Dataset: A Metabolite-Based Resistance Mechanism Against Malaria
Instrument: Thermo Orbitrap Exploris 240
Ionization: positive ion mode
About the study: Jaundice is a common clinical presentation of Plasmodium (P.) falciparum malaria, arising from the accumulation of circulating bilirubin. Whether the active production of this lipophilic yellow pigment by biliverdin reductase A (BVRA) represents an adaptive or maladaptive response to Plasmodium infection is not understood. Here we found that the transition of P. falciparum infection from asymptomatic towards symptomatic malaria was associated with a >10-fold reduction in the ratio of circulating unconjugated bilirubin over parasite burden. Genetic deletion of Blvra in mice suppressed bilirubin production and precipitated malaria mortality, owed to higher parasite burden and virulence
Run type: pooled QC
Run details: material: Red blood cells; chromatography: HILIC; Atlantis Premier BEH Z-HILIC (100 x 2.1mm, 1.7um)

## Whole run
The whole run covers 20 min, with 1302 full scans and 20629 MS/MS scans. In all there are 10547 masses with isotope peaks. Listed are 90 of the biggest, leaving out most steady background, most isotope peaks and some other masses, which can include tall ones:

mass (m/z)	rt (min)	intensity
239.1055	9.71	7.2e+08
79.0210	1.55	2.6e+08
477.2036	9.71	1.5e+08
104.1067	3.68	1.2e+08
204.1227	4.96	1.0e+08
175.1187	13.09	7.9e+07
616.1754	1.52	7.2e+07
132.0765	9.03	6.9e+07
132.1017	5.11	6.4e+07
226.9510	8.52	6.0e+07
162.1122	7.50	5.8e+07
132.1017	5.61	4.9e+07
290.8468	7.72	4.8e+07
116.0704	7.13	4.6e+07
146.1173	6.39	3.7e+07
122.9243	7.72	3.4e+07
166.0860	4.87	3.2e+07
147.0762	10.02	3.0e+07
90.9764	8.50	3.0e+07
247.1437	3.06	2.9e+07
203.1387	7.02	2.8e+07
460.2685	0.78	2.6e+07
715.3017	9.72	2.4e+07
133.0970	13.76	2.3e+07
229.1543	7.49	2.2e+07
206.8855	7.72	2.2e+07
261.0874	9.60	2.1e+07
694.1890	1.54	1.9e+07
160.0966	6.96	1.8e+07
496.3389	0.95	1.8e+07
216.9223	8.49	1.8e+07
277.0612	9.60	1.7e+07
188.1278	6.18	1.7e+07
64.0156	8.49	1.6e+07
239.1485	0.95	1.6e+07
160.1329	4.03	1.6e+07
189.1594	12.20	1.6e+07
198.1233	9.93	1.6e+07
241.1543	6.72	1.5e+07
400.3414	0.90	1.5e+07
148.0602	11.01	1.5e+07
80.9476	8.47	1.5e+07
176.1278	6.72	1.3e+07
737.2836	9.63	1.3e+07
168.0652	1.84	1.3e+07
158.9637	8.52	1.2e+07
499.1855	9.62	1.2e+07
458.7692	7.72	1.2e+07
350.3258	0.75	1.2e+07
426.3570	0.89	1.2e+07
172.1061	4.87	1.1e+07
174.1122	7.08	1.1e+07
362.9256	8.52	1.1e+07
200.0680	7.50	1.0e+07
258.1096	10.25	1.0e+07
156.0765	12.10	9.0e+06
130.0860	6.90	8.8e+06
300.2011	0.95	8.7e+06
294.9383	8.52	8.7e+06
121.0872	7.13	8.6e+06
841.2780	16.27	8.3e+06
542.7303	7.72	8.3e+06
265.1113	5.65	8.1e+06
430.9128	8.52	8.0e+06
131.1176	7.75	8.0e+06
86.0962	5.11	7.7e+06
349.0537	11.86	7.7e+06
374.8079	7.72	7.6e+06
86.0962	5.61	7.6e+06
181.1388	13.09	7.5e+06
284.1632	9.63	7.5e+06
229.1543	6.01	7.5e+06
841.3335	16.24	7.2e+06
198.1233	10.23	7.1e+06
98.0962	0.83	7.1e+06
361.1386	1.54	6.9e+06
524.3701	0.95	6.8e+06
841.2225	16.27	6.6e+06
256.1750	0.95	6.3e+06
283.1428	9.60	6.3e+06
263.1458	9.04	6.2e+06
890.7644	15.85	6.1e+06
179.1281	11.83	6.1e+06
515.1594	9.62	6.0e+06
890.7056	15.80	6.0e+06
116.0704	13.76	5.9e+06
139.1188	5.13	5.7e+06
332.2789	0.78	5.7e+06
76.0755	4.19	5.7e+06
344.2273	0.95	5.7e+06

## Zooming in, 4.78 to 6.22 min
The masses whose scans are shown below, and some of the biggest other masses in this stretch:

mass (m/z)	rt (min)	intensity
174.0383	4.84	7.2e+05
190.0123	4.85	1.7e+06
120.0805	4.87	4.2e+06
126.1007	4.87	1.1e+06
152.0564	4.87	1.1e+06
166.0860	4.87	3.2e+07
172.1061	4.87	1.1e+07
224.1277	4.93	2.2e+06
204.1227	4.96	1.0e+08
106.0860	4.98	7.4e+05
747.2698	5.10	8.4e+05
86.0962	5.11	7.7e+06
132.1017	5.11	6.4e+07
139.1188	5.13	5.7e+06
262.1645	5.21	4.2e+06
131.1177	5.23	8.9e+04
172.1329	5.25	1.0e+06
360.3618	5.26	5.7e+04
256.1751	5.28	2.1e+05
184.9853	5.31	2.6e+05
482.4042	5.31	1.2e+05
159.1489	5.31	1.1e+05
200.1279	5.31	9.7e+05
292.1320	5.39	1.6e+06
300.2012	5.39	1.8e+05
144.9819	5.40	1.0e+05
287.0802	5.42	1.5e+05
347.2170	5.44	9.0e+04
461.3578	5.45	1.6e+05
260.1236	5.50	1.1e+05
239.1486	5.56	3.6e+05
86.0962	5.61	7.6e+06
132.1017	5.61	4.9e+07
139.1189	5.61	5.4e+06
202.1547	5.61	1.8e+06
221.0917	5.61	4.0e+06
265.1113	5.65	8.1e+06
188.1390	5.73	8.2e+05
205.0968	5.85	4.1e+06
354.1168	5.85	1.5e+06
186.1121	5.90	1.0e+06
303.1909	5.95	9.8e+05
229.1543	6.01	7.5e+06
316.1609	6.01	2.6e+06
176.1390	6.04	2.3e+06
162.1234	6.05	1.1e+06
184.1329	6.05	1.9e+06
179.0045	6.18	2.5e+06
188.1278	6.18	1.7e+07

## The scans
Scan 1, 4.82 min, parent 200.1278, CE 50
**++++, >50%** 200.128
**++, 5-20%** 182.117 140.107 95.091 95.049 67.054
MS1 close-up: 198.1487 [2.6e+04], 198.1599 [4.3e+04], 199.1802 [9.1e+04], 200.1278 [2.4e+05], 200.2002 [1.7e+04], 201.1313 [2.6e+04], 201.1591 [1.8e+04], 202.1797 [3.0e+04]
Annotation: Composition C10H18NO3+; not identified further. Confidence 0.99.
Peak formulas, by exact mass:
67.054 C5H7+
95.049 C6H7O+
140.107 C8H14NO+ loss of C2H4O2
182.117 C10H16NO2+ loss of H2O
200.128 precursor

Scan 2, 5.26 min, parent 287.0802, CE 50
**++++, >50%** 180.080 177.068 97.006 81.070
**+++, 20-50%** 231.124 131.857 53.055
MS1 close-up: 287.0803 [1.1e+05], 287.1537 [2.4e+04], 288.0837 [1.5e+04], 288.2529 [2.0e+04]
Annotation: C9H21O6P2+; most likely C9H20O6P2 as [M+H]+. No structure assigned. Confidence 0.72.
Peak formulas, by exact mass:
81.070 C6H9+
97.006 CH6O3P+
177.068 C7H14O3P+
Structure candidates for C9H20O6P2 [M+H]+, most likely first:
CCC1(COP(C)(=O)OC)COP(C)(=O)OC1, p=0.39
none of these, p=0.61

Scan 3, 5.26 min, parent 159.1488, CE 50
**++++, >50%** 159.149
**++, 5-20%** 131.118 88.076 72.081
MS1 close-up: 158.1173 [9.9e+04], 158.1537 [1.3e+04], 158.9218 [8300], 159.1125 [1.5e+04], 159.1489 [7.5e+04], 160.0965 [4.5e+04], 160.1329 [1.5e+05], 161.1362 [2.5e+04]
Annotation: C8H19N2O+; most likely C8H18N2O as [M+H]+. No structure assigned. Confidence 0.71.
Peak formulas, by exact mass:
72.081 C4H10N+ loss of C4H9NO
88.076 C4H10NO+ loss of C4H9N
131.118 C6H15N2O+ loss of C2H4
159.149 precursor
Structure candidates for C8H18N2O [M+H]+, most likely first:
2-(4-ethylpiperazin-1-yl)ethanol, CCN1CCN(CCO)CC1, p=0.13
none of these, p=0.87

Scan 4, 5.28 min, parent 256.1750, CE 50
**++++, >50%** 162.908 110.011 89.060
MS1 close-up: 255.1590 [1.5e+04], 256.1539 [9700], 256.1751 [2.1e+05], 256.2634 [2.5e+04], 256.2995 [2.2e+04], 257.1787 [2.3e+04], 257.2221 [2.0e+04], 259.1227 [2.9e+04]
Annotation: Composition C10H26NO6+; not identified further. This ion alone may not settle the call.

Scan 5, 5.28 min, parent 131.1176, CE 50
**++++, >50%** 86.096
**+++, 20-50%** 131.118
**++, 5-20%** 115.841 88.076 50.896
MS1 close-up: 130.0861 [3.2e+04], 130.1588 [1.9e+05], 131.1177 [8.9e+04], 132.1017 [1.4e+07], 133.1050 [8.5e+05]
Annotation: C6H15N2O+; most likely C6H14N2O as [M+H]+. No structure assigned. Confidence 0.72.
Peak formulas, by exact mass:
86.096 C5H12N+ loss of CH3NO
88.076 C4H10NO+ loss of C2H5N
131.118 precursor
Structure candidates for C6H14N2O [M+H]+, most likely first:
2-(ethylamino)butanamide, CCNC(CC)C(N)=O, p=0.07
CC(C)CC(N)C(N)=O, p=0.05
isoleucinamide, CCC(C)C(N)C(N)=O, p=0.05
none of these, p=0.83

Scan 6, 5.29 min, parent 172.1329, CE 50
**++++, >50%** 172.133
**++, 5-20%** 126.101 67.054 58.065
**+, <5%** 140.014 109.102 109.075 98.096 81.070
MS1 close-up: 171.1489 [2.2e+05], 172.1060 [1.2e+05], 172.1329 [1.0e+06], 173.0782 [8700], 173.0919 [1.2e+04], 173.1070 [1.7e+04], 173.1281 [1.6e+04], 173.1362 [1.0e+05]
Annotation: Composition C9H18NO2+; not identified further. Confidence 1.00.
Peak formulas, by exact mass:
58.065 C3H8N+
67.054 C5H7+
81.070 C6H9+ loss of C3H9NO2
98.096 C6H12N+ loss of C3H6O2
109.102 C8H13+ loss of CH5NO2
172.133 precursor

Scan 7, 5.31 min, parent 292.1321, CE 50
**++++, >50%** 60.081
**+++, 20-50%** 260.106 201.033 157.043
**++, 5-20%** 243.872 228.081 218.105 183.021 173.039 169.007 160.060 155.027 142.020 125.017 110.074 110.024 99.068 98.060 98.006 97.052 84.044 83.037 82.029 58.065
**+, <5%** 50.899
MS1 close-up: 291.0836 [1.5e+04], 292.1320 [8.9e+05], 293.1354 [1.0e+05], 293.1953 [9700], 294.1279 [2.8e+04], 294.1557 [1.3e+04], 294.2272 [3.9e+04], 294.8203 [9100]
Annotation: Precursor loses CH4O to 260.106. Low-mass fragments fit 160.060 C6H10NO4+, 98.060 C5H8NO+, 84.044 C4H6NO+, 60.081 C3H10N+, 58.065 C3H8N+. Ranked ion formulas (unconfirmed): C19H18NO2+, score 0.16; C11H22N3O4S+, score 0.11. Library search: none.

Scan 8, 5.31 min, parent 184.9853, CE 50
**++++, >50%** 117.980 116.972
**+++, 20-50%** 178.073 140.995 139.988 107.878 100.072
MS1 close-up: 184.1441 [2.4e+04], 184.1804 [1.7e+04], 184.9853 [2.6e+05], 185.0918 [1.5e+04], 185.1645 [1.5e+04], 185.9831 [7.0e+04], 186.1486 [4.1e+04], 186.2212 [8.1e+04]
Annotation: Likely inorganic or metal-containing ion. Confidence 0.80.

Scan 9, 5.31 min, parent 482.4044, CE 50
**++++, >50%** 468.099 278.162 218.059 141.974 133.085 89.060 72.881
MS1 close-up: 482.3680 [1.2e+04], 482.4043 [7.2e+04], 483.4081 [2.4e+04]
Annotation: Tentative composition C25H56NO7+. A better scan would help confirm this. Some main peaks are unassigned, so the spectrum may be mixed.

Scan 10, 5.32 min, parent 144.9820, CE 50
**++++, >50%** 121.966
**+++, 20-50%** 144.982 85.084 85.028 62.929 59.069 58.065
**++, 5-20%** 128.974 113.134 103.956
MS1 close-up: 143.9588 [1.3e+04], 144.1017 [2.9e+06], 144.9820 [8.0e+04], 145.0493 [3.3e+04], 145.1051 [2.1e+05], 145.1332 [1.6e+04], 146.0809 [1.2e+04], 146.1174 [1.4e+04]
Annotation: Likely inorganic or metal-containing ion. A better scan would help confirm this. Confidence 0.78. The spectrum may be mixed.

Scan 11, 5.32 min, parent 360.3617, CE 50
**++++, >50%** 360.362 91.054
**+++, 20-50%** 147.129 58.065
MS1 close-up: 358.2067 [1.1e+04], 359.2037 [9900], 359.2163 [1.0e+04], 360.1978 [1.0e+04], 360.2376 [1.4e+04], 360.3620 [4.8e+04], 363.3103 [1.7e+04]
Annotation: [M]+ of C25H46N; probably Cetalkonium, CCCCCCCCCCCCCCCC[N+](C)(C)Cc1ccccc1 or a near isomer. Confidence 0.72. Class: Benzene and substituted derivatives.
Peak formulas, by exact mass:
58.065 C3H8N+
91.054 C7H7+
360.362 precursor

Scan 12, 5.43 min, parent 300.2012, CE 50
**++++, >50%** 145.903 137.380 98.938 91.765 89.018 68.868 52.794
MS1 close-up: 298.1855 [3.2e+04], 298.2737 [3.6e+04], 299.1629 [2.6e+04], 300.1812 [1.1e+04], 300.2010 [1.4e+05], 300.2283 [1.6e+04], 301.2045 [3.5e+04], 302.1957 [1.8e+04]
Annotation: Composition C12H30NO7+; not identified further. A better scan would help confirm this. Some main peaks are unassigned, so the spectrum may be mixed.

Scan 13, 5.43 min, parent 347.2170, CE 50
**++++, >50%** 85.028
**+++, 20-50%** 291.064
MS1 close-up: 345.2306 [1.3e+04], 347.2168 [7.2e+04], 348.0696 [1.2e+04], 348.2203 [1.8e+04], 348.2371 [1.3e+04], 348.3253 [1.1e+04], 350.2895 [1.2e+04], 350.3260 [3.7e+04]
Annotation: Composition C16H31N2O6+; not identified further. A better scan would help confirm this. Confidence 0.95.
Peak formulas, by exact mass:
85.028 C4H5O2+

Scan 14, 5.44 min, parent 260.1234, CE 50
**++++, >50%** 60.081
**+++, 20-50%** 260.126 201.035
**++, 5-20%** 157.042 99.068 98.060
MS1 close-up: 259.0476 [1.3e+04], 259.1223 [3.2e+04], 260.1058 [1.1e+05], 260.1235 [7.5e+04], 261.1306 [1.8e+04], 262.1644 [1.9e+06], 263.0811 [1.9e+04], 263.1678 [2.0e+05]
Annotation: Low-mass fragments fit 98.060 C5H8NO+, 60.081 C3H10N+. No confident formula. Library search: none. The spectrum may be mixed.

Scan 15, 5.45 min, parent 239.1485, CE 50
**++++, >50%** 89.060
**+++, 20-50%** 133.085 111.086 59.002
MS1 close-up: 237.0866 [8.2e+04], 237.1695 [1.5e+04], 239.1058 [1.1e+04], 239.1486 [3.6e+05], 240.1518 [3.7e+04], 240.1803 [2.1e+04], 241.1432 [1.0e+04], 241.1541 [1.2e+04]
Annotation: [M+H]+ of C10H22O6; best candidate, uncertain: pentaethylene glycol, OCCOCCOCCOCCOCCO. Confidence 0.65.
Peak formulas, by exact mass:
89.060 C4H9O2+
133.085 C6H13O3+
Structure candidates for C10H22O6 [M+H]+, most likely first:
pentaethylene glycol, OCCOCCOCCOCCOCCO, p=0.65
none of these, p=0.35

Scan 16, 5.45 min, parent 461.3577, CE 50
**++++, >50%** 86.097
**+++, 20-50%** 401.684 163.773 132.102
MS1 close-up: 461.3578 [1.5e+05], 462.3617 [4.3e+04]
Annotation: Tentative composition C24H49N2O6+. Confidence 0.83.
Peak formulas, by exact mass:
86.097 C5H12N+
132.102 C6H14NO2+

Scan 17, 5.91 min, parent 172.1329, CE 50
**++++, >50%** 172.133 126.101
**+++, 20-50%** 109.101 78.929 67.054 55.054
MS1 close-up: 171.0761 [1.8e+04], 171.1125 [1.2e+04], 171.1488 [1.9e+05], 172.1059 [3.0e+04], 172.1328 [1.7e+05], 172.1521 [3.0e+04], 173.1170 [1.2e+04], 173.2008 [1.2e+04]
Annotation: Composition C9H18NO2+; not identified further. Confidence 0.99.
Peak formulas, by exact mass:
55.054 C4H7+
67.054 C5H7+
109.101 C8H13+ loss of CH5NO2
172.133 precursor

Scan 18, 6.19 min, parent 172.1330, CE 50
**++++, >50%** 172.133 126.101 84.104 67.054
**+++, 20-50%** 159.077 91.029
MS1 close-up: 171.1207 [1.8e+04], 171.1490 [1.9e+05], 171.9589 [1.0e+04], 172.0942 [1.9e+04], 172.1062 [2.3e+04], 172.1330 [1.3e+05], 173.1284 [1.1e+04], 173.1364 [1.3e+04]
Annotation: Tentative composition C9H18NO2+. Some main peaks are unassigned, so the spectrum may be mixed.

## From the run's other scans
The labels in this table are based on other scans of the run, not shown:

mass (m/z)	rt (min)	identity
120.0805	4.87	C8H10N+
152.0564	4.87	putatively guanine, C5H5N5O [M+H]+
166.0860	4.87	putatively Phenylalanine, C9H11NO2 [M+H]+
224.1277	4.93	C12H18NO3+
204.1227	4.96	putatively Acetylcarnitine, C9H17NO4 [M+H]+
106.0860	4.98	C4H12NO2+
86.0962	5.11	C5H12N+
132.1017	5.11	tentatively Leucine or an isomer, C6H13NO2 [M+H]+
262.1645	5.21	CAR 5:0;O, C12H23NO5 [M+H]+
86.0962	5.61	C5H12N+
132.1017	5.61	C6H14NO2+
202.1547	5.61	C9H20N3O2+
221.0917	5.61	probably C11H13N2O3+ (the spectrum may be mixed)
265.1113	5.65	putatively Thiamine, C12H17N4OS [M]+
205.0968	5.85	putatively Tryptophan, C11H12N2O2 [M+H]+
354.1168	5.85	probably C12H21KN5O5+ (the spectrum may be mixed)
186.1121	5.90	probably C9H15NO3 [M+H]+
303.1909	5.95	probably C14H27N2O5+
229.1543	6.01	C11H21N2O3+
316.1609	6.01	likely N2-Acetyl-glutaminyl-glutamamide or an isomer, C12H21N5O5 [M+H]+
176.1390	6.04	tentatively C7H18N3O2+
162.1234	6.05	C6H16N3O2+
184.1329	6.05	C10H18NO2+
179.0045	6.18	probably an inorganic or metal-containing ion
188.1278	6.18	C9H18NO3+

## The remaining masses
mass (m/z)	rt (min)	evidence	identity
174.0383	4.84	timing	probably [M+Na]+ of the molecule that gives 152.0564 (putatively guanine)
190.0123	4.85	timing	probably [M+K]+ of the molecule that gives 152.0564 (putatively guanine)
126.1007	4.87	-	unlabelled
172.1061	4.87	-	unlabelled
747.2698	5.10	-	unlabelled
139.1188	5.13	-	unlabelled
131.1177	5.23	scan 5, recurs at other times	probably C6H14N2O [M+H]+ (perhaps background, or a peak's tail)
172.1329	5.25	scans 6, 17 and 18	C9H18NO2+
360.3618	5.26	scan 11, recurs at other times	likely Cetalkonium or an isomer, C25H46N [M]+, usually a lab contaminant (perhaps background, or a peak's tail)
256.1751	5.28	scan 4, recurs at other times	probably C10H26NO6+ (perhaps background, or a peak's tail)
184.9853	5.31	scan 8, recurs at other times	probably an inorganic or metal-containing ion (perhaps background, or a peak's tail)
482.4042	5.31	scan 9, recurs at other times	tentatively C25H56NO7+ (the spectrum may be mixed) (perhaps background, or a peak's tail)
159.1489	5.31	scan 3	probably C8H18N2O [M+H]+
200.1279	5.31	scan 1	C10H18NO3+
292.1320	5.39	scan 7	unlabelled
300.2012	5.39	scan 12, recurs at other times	probably C12H30NO7+ (the spectrum may be mixed) (perhaps background, or a peak's tail)
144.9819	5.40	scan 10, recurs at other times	probably an inorganic or metal-containing ion (perhaps background, or a peak's tail)
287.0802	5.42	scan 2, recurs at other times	probably C9H20O6P2 [M+H]+ (perhaps background, or a peak's tail)
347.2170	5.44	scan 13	probably C16H31N2O6+
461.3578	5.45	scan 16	tentatively C24H49N2O6+
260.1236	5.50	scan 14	unlabelled
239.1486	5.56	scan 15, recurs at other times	tentatively pentaethylene glycol, C10H22O6 [M+H]+, usually a lab contaminant (perhaps background, or a peak's tail)
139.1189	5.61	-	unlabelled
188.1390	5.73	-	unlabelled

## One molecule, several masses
- At 4.87 min, 3 masses probably come from one molecule, putatively guanine (C5H5N5O): 152.0564 [M+H]+, 174.0383 [M+Na]+ and 190.0123 [M+K]+.